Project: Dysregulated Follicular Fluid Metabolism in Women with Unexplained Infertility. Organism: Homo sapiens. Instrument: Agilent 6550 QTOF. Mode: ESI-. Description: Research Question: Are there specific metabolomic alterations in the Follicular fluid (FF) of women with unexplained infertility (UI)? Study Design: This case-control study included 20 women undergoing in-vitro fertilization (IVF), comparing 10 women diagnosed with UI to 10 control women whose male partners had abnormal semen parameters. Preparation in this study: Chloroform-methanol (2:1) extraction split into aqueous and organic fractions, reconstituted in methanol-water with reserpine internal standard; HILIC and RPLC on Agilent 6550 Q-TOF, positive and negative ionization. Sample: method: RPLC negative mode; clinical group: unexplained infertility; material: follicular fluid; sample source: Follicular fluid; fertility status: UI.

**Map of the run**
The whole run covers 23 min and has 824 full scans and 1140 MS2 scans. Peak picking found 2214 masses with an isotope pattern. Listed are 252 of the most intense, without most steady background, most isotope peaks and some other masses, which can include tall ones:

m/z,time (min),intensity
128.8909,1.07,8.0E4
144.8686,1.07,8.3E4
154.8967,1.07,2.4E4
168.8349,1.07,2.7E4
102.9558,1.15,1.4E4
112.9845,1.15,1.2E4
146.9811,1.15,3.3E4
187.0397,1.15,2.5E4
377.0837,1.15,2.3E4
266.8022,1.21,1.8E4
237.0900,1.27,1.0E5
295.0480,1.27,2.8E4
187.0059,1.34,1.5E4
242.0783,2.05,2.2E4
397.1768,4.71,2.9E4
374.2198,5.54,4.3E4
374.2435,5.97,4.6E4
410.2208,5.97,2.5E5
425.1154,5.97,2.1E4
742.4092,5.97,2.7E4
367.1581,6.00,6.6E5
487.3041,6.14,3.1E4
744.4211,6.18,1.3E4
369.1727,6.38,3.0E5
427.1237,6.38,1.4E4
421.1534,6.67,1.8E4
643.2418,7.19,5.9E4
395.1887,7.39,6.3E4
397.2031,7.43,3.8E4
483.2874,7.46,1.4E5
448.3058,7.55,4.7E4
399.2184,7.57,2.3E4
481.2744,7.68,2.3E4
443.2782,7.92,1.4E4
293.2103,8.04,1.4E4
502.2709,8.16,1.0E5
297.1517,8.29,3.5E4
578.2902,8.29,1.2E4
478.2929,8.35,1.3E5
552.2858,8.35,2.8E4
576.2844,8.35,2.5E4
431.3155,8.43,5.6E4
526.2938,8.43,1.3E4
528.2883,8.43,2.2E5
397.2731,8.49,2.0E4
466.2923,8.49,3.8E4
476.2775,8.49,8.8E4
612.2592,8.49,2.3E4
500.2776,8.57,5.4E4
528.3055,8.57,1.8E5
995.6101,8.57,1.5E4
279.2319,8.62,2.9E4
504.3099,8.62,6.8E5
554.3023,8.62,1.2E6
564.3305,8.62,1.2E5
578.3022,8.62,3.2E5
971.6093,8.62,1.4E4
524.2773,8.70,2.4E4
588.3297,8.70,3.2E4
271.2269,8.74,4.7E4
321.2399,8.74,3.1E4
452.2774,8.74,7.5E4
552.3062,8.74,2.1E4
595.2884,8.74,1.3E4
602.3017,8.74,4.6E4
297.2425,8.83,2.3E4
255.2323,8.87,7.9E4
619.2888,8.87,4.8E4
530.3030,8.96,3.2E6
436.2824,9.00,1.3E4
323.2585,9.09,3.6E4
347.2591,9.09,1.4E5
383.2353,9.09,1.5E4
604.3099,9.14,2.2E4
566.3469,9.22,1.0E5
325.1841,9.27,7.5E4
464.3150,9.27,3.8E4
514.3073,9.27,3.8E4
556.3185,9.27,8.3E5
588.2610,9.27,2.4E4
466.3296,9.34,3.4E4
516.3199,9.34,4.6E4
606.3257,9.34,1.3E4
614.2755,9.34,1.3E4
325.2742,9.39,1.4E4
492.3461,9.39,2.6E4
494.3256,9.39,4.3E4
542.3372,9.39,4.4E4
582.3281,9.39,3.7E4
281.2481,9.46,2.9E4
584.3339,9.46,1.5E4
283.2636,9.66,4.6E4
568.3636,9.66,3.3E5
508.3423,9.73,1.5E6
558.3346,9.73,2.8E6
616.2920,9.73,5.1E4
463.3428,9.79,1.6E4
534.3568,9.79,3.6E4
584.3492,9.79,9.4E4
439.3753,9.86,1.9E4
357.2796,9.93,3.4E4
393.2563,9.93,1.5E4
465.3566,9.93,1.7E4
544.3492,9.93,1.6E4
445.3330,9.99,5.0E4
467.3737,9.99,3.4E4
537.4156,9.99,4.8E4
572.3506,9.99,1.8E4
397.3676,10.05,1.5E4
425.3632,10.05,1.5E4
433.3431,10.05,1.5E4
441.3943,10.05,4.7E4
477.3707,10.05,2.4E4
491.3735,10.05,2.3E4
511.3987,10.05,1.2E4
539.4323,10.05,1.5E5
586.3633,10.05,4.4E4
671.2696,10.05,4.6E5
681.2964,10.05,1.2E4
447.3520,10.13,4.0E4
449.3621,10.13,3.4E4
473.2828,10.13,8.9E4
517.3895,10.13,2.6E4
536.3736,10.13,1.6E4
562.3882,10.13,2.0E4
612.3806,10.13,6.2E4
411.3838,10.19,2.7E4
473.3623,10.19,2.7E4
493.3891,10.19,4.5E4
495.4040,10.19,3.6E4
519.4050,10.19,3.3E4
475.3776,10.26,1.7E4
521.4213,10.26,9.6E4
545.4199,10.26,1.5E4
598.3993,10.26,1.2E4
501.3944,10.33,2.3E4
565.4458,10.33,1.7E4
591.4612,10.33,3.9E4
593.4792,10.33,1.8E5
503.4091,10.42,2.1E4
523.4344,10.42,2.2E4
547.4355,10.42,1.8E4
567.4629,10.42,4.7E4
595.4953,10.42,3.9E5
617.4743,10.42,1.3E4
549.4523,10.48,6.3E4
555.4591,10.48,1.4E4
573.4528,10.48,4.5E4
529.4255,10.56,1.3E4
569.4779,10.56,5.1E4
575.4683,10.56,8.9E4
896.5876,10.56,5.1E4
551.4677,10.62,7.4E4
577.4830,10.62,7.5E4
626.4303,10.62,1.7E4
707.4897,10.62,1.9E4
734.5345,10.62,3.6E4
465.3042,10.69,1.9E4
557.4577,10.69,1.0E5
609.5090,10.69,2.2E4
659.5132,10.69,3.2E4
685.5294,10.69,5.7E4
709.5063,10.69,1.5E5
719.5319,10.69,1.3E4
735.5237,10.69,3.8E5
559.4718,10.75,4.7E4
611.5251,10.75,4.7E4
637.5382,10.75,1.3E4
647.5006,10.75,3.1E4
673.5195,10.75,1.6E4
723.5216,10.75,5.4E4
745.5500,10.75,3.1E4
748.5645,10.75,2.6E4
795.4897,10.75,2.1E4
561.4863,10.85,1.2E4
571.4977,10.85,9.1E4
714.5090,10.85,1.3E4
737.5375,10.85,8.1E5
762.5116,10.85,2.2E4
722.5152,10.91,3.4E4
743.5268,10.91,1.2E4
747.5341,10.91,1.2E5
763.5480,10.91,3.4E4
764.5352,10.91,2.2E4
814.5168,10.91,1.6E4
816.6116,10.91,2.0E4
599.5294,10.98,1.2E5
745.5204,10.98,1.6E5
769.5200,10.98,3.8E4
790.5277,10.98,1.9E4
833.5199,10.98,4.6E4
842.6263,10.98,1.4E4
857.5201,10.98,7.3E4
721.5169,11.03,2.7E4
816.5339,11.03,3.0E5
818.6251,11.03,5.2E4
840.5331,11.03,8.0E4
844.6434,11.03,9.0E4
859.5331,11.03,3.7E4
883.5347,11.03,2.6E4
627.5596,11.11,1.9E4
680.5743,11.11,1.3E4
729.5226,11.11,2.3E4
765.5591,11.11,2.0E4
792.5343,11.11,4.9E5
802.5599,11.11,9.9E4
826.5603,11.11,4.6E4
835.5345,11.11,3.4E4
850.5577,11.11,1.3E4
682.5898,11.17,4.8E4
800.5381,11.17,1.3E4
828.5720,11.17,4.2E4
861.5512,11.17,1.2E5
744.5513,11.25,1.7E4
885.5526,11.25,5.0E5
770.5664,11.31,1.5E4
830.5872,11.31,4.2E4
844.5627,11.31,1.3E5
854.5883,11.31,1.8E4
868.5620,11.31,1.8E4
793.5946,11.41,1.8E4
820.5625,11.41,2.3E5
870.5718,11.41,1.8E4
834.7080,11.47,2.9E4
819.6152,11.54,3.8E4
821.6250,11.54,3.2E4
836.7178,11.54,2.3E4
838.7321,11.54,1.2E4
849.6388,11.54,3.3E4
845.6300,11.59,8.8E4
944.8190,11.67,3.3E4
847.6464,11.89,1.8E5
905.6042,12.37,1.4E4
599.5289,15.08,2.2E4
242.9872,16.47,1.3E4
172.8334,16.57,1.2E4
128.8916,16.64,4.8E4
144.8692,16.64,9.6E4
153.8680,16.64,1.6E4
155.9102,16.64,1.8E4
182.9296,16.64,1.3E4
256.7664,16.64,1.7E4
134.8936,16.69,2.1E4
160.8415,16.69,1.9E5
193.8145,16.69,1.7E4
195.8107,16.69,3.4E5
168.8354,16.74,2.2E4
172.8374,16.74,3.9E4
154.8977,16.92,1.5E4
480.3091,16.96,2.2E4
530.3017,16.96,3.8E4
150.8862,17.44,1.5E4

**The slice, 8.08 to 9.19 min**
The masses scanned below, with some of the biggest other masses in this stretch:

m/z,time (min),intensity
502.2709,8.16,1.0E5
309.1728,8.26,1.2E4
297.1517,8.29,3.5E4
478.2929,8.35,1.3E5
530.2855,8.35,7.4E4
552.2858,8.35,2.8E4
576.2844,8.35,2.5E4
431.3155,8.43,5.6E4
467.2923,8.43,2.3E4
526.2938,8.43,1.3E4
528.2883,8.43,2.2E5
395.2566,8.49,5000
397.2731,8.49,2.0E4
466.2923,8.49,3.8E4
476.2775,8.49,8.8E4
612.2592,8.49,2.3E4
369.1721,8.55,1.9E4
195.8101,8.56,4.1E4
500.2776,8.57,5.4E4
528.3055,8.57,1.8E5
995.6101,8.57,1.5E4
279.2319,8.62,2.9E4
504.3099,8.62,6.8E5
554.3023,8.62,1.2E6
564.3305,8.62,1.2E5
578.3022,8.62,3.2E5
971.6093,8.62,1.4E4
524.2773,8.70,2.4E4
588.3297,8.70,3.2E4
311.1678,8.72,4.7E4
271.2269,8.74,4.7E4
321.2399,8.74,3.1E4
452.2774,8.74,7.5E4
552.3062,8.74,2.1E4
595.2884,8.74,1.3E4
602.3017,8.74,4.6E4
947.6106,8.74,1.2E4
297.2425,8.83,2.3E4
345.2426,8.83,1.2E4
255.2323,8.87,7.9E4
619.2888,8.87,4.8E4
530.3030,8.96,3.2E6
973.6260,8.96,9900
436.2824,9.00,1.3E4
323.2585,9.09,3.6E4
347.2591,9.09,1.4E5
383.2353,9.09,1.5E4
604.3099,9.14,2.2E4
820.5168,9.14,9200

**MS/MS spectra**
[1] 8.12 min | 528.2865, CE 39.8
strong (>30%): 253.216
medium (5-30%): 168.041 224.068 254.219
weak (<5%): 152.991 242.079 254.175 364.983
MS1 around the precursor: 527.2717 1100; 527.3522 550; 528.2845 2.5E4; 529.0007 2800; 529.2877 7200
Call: A weak lead: LPC 16:1, C24H48NO7P, [M+Cl]-.
Peak formulas, by exact mass:
  168.041 = C4H11NO4P-
  253.216 = C16H29O2-

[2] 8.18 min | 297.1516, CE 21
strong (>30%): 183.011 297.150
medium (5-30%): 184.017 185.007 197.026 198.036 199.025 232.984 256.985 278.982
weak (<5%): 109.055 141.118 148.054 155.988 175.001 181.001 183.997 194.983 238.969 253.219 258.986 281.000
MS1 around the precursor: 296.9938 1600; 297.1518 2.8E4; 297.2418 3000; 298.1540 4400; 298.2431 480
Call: C16H25O3S-; most likely C16H26O3S as [M-H]-. No structure assigned. Likely class: Benzene and substituted derivatives.
Peak formulas, by exact mass:
  183.011 = C8H7O3S-
  197.026 = C9H9O3S-
  297.150 = precursor
Candidates for C16H26O3S [M-H]-, with the chance of each:
  4-decylbenzenesulfonic acid, CCCCCCCCCCc1ccc(S(=O)(=O)O)cc1 29%
  something else 71%

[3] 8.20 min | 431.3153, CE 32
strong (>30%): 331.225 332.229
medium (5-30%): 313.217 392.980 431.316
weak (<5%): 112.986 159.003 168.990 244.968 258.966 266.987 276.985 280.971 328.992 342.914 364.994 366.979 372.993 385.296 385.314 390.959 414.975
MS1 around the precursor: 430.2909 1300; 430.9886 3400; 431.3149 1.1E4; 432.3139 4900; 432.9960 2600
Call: Ion formula probably C27H43O4-. This scan alone may not settle the call.
Peak formulas, by exact mass:
  331.225 = C21H31O3-
  431.316 = precursor

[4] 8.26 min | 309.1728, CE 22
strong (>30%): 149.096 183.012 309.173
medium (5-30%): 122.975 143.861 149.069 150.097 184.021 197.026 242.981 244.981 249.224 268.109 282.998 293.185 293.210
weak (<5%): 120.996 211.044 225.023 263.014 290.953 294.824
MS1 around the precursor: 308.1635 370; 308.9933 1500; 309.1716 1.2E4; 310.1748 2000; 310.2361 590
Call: [M-H]- of C14H30O5S; probably C12-ae1s (tentative), CCCCCCCCCCCCOCCOS(=O)(=O)O or a near isomer. Likely class: Organic sulfuric acids and derivatives. This scan alone may not settle the call.
Peak formulas, by exact mass:
  120.996 = C3H5O3S-
  122.975 = C2H3O4S-
  149.096 = C10H13O-
  309.173 = precursor

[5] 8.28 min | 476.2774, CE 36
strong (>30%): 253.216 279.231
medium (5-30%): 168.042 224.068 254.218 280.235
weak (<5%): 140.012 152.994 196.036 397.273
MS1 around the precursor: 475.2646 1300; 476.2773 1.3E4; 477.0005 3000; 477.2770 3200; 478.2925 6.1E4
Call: LPE 18:2, C23H44NO7P, [M-H]-; lysophosphatidylethanolamine by its class-specific fragments.
Peak formulas, by exact mass:
  168.042 = C4H11NO4P-
  224.068 = C7H15NO5P-
  253.216 = C16H29O2-
  279.231 = C18H31O2-

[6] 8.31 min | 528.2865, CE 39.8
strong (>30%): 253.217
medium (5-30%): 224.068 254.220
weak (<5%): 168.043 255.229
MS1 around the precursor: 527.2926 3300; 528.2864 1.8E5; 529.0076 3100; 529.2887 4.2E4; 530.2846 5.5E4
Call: A weak lead: LPC 16:1, C24H48NO7P, [M+Cl]-.
Peak formulas, by exact mass:
  253.217 = C16H29O2-
  255.229 = C16H31O2-

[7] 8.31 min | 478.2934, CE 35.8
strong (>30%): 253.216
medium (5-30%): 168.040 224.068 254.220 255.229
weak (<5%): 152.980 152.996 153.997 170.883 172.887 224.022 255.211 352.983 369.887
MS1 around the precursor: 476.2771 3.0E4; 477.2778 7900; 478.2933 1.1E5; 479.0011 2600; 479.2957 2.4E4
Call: C23H45NO7P-; most likely C23H46NO7P as [M-H]-. No structure assigned. Likely class: Glycerophospholipids. This scan alone may not settle the call.
Peak formulas, by exact mass:
  224.068 = C7H15NO5P-
  253.216 = C16H29O2-
  255.229 = C16H31O2-
Candidates for C23H46NO7P [M-H]-, with the chance of each:
  CCCCCCC=CCCCCCCCC(=O)OCC(O)COP(=O)(O)OCCN(C)C (in silico) 10%
  something else 90%

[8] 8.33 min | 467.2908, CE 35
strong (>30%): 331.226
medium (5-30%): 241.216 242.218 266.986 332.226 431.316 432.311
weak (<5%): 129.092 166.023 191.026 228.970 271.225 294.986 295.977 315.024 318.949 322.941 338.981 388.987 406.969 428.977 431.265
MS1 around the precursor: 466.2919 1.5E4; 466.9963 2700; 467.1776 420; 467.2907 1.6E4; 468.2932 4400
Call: Ion formula probably C27H44ClO4-.
Peak formulas, by exact mass:
  241.216 = C15H29O2-
  331.226 = C21H31O3-

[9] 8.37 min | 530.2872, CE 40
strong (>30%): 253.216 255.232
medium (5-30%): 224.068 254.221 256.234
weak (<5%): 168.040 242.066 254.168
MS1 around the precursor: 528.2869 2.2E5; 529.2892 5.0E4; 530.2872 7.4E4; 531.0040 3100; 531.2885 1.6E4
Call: Tentative formulas, best first: C25H44N3O7S- 0.09.

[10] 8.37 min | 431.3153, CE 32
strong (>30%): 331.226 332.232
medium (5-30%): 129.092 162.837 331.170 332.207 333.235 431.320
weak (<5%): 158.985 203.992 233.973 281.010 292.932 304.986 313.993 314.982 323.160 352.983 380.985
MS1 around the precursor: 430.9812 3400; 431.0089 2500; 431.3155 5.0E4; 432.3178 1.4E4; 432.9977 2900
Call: Ion formula probably C27H43O4-. This scan alone may not settle the call.
Peak formulas, by exact mass:
  331.226 = C21H31O3-

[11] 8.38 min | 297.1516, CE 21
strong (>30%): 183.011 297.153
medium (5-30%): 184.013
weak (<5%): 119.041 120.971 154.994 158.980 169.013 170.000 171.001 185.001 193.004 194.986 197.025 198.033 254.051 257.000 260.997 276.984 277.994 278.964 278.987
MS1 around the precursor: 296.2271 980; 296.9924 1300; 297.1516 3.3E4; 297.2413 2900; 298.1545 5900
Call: C16H25O3S-; most likely C16H26O3S as [M-H]-. No structure assigned. This scan alone may not settle the call.
Peak formulas, by exact mass:
  183.011 = C8H7O3S-
  197.025 = C9H9O3S-
  297.153 = precursor
Candidates for C16H26O3S [M-H]-, with the chance of each:
  4-decylbenzenesulfonic acid, CCCCCCCCCCc1ccc(S(=O)(=O)O)cc1 30%
  something else 70%

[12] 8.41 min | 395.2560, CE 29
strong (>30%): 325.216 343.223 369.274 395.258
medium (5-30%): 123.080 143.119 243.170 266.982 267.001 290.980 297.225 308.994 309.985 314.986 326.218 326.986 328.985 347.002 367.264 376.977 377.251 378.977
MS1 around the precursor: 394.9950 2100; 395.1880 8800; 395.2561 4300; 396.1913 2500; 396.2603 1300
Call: Ion formula probably C26H35O3-. The spectrum may be mixed.

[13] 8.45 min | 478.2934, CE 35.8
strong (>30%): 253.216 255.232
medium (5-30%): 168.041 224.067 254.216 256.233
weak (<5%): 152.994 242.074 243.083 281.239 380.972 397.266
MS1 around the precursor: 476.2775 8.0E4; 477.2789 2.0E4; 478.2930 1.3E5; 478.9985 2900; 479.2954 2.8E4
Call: C23H45NO7P-; most likely C23H46NO7P as [M-H]-. No structure assigned. Likely class: Glycerophospholipids.
Peak formulas, by exact mass:
  152.994 = C3H6O5P-
  224.067 = C7H15NO5P-
  253.216 = C16H29O2-
  255.232 = C16H31O2-
Candidates for C23H46NO7P [M-H]-, with the chance of each:
  CCCCCCC=CCCCCCCCC(=O)OCC(O)COP(=O)(O)OCCN(C)C (in silico) 10%
  something else 90%

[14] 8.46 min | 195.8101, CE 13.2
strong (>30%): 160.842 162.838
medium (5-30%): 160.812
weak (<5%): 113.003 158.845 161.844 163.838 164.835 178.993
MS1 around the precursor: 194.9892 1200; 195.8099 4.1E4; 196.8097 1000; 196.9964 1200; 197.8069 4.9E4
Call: Reads as inorganic or metal-containing ion.

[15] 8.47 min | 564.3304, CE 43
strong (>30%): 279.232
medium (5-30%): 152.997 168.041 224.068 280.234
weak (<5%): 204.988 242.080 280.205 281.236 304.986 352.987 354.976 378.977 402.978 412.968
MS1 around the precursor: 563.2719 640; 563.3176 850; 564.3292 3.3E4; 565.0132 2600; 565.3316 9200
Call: A weak lead: LPC 18:2, C26H50NO7P, [M+HCOO]-.
Peak formulas, by exact mass:
  168.041 = C4H11NO4P-
  224.068 = C7H15NO5P-
  279.232 = C18H31O2-
  280.205 = C20H26N-

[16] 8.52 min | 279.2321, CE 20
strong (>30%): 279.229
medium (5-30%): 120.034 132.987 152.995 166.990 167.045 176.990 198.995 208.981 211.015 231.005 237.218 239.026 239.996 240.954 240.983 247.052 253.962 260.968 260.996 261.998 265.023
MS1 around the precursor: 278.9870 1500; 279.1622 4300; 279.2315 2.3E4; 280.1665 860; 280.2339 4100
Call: Comes out with scan 15, which has this ion among its fragments, so it may be a piece formed before the scan. From this scan alone: Ion formula probably C18H31O2-. This scan alone may not settle the call.

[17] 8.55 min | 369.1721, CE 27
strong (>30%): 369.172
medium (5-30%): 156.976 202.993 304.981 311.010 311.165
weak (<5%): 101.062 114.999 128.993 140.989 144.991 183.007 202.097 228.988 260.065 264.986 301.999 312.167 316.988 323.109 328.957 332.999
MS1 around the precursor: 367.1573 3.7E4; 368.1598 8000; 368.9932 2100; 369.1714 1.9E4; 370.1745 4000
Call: Ion formula probably C19H29O5S-. Another ion of the same compound would help confirm this.

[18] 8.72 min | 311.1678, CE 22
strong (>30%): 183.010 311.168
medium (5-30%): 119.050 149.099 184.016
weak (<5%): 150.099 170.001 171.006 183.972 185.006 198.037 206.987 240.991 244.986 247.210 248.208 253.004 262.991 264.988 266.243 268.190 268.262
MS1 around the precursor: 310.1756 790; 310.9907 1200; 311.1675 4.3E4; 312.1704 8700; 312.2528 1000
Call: C17H27O3S-; most likely C17H28O3S as [M-H]-. No structure assigned. Likely class: Benzene and substituted derivatives. This scan alone may not settle the call.
Peak formulas, by exact mass:
  119.050 = C8H7O-
  149.099 = C7H17OS-
  183.010 = C8H7O3S-
  311.168 = precursor
Candidates for C17H28O3S [M-H]-, with the chance of each:
  4-undecan-3-ylbenzenesulfonic acid, CCCCCCCCC(CC)c1ccc(S(=O)(=O)O)cc1 12%
  4-undecan-6-ylbenzenesulfonic acid, CCCCCC(CCCCC)c1ccc(S(=O)(=O)O)cc1 10%
  C11-LAS, CCCCCCC(CCCC)c1ccc(S(=O)(=O)O)cc1 6%
  4-undecan-2-ylbenzenesulfonic acid, CCCCCCCCCC(C)c1ccc(S(=O)(=O)O)cc1 6%
  something else 66%

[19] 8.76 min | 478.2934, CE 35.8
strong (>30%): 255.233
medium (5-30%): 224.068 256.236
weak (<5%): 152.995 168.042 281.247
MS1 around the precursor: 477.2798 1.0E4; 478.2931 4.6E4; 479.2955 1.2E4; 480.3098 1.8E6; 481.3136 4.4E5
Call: Ion formula probably C23H45NO7P-. This scan alone may not settle the call.

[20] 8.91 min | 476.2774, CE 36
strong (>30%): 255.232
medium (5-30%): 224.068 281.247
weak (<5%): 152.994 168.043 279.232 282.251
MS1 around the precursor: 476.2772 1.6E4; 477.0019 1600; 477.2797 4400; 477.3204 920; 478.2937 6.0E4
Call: Ion formula probably C23H43NO7P-.

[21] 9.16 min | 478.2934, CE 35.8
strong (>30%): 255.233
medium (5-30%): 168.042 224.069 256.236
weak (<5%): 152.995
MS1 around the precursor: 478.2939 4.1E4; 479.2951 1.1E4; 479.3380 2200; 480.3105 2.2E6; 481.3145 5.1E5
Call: Ion formula probably C23H45NO7P-. This scan alone may not settle the call.

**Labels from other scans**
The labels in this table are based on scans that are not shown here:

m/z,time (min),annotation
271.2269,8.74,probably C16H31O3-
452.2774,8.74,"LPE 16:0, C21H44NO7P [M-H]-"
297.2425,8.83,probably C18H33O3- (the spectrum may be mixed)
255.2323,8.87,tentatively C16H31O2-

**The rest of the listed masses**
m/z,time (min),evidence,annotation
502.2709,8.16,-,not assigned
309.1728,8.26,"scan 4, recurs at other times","likely C12-ae1s (tentative) or an isomer, C14H30O5S [M-H]-, usually a lab contaminant (perhaps background, or a peak's tail)"
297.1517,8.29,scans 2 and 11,probably C16H26O3S [M-H]-
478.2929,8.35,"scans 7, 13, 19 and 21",probably C23H46NO7P [M-H]-
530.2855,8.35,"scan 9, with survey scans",probably an isotope peak of 528.2883
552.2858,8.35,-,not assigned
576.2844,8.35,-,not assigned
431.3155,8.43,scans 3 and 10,tentatively C27H43O4-
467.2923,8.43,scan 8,tentatively C27H44ClO4-
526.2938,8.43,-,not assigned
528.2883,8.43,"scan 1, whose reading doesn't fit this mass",not assigned
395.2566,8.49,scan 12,tentatively C26H35O3- (the spectrum may be mixed)
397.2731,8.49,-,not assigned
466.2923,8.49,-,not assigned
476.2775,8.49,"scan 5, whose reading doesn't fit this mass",not assigned
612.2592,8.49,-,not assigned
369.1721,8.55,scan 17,tentatively C19H29O5S-
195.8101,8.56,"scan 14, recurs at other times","probably an inorganic or metal-containing ion (perhaps background, or a peak's tail)"
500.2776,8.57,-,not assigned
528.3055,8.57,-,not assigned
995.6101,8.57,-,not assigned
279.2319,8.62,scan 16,tentatively C18H31O2-
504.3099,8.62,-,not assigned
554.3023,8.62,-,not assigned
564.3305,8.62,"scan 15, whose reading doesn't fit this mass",not assigned
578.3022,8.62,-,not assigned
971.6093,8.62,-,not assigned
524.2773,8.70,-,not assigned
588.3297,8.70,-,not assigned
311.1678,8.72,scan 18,probably C17H28O3S [M-H]-
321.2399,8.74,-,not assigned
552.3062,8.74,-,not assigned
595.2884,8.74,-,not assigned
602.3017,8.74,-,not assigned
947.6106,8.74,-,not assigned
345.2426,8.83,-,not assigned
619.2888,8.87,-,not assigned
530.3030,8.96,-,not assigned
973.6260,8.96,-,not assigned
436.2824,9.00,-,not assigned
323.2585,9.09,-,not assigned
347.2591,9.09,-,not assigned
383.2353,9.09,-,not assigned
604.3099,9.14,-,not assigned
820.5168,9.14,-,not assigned